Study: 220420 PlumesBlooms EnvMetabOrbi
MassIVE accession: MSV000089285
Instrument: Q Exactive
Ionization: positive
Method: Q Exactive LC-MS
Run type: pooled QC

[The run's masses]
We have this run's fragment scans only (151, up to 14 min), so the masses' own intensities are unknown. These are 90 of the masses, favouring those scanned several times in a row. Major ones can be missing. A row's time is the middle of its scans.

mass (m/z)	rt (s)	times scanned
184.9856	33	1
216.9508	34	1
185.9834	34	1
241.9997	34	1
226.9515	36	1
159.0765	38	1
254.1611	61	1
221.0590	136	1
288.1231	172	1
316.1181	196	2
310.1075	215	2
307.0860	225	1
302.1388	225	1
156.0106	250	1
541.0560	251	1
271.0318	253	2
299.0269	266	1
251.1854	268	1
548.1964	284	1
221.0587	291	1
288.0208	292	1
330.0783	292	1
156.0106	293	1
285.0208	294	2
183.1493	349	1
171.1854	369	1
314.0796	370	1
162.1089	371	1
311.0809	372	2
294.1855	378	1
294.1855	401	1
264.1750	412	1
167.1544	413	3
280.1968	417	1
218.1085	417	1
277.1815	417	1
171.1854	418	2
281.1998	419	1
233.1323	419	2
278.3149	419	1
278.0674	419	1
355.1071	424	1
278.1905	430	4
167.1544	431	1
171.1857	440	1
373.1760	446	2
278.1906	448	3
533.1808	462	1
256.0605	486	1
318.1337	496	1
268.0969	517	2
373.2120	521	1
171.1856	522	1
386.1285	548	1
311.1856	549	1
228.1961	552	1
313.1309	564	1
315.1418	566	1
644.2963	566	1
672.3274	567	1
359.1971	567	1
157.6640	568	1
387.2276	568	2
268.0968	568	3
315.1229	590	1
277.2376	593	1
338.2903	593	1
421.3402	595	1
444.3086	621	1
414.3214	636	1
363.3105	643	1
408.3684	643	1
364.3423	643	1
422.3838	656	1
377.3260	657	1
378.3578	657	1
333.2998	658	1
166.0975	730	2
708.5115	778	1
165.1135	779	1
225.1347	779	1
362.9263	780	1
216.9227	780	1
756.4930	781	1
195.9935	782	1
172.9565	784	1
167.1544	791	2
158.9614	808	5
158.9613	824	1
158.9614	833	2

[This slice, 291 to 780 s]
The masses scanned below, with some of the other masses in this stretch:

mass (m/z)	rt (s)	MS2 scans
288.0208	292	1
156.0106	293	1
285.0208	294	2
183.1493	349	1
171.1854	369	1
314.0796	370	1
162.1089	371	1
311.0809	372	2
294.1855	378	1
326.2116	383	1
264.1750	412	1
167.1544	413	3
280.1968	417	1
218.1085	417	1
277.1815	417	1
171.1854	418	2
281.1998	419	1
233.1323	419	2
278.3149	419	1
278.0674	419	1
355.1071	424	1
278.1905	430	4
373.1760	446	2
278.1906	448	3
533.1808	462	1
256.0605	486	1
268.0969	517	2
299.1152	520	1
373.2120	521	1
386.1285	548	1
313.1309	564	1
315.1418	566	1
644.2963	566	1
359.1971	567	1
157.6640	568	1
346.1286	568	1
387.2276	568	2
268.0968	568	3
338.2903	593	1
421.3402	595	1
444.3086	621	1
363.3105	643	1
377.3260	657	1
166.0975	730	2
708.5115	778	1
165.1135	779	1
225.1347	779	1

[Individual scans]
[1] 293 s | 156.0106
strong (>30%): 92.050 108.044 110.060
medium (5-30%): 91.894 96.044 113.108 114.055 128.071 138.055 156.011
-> C6H6NO2S+; most likely C6H5NO2S as [M+H]+. No structure assigned. (p = 0.84).
Peak formulas, by exact mass:
  92.050: C6H6N+ loss of O2S
  96.044: C5H6NO+ loss of COS
  108.044: C6H6NO+ loss of OS
  156.011: precursor

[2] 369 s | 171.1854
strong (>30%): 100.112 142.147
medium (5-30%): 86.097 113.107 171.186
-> C10H23N2+; most likely C10H22N2 as [M+H]+. No structure assigned. (p = 0.87).
Peak formulas, by exact mass:
  86.097: C5H12N+ loss of C5H11N
  100.112: C6H14N+ loss of C4H9N
  113.107: C6H13N2+ loss of C4H10
  171.186: precursor

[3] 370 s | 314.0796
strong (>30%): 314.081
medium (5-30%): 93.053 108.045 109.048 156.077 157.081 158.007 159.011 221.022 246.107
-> Fragments with one fitting formula: 156.077 C6H10N3O2+, 108.045 C6H6NO+. No formula scored well. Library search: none.

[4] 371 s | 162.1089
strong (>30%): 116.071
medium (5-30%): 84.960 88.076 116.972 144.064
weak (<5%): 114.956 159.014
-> No formula scored well. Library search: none.

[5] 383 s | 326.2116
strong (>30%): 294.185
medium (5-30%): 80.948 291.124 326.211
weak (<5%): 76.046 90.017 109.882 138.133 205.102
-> C21H28NO2+; most likely C21H27NO2 as [M+H]+. No structure assigned. (p = 0.81).
Peak formulas, by exact mass:
  294.185: C20H24NO+ loss of CH4O
  326.211: precursor

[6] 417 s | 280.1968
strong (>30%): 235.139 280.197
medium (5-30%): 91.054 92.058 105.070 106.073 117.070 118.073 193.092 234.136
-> Precursor loses C2H7N to 235.139. No formula scored well. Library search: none.

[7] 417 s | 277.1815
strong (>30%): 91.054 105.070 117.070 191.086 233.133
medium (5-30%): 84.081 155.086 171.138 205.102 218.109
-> Precursor loses C3H9N to 218.109. Fragments with one fitting formula: 171.138 C10H19O2+, 117.070 C9H9+, 105.070 C8H9+, 91.054 C7H7+. Often a marker: 91.054 (benzyl or tropylium); isomers are possible. No formula scored well. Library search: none.

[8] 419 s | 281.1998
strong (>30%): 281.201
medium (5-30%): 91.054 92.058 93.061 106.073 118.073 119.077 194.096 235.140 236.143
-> Precursor loses C2H7N to 236.143. Fragments with one fitting formula: 91.054 C7H7+. Often a marker: 91.054 (benzyl or tropylium); isomers are possible. No formula scored well. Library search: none.

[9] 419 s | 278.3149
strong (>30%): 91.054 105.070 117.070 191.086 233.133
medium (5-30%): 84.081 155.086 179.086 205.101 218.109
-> No formula scored well. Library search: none.

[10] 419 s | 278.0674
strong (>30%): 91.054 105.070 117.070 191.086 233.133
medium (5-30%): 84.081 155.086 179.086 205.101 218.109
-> Fragments with one fitting formula: 117.070 C9H9+, 105.070 C8H9+, 91.054 C7H7+, 84.081 C5H10N+. Often a marker: 91.054 (benzyl or tropylium); isomers are possible. No formula scored well. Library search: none.

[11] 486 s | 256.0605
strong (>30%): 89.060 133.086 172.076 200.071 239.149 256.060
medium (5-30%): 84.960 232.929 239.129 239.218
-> Best ion formula, uncertain: C14H10NO4+.

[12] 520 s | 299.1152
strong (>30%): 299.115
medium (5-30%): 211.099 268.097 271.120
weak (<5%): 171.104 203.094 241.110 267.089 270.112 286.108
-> Precursor loses CO to 271.120, CH4O to 267.089. Ranked ion formulas (unconfirmed): C13H20N2O4P+ 0.13. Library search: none.

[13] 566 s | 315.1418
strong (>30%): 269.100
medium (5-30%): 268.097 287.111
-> Precursor loses C2H4 to 287.111, C2H6O to 269.100. Ranked ion formulas (unconfirmed): C13H24NaO7+ 0.32; C19H23O2S+ 0.12. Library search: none.

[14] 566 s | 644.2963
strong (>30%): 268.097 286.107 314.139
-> Composition C36H42N3O8+; not identified further. Another ion of the same compound would help confirm this. (p = 0.95).
Peak formulas, by exact mass:
  268.097: C16H14NO3+
  286.107: C16H16NO4+
  314.139: C18H20NO4+

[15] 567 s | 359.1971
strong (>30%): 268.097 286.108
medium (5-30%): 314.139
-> Best ion formula, uncertain: C20H27N2O4+. Much of the strong signal is not assigned to this ion.

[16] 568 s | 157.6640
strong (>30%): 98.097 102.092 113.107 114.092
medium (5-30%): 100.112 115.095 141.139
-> No formula scored well. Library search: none.

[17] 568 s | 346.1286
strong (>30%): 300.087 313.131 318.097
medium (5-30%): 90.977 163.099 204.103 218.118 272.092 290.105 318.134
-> Best ion formula, uncertain: C18H20NO6+.

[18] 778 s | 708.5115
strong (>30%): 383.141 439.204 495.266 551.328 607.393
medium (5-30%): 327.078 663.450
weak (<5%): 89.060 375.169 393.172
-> Ranked ion formulas (unconfirmed): C44H71NO4P+ 0.16. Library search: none.

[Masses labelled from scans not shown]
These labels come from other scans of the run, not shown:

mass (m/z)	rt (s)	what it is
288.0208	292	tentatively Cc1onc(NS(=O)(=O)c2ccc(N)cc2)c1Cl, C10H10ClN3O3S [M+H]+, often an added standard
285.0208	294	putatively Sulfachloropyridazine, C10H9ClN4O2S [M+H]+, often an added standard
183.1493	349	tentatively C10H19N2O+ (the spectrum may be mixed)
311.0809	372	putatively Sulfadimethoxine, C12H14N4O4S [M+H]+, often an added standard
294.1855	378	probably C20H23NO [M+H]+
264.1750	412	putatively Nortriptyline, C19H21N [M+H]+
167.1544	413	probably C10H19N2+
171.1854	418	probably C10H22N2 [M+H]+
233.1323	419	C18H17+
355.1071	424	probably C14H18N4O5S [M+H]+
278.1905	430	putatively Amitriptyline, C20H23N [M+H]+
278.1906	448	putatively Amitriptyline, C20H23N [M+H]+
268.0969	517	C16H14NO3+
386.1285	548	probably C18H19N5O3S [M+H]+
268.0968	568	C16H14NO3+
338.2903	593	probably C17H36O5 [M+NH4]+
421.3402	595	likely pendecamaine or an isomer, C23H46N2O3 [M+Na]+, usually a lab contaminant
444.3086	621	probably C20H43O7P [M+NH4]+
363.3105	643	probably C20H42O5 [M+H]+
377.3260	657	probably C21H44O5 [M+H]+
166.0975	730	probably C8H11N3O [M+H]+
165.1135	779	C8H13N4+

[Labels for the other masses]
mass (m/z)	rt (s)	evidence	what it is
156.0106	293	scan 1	probably C6H5NO2S [M+H]+
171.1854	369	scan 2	probably C10H22N2 [M+H]+
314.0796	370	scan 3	unlabelled
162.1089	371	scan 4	unlabelled
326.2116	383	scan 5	probably C21H27NO2 [M+H]+
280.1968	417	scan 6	unlabelled
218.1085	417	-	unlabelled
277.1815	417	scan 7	unlabelled
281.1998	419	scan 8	unlabelled
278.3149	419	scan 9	unlabelled
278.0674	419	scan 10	unlabelled
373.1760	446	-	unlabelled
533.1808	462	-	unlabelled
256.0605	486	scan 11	tentatively C14H10NO4+
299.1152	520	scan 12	unlabelled
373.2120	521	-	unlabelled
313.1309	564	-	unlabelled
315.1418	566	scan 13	unlabelled
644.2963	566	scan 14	probably C36H42N3O8+
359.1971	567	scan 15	tentatively C20H27N2O4+ (the spectrum may be mixed)
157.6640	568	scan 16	unlabelled
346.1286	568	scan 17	tentatively C18H20NO6+
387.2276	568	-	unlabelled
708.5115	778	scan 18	unlabelled
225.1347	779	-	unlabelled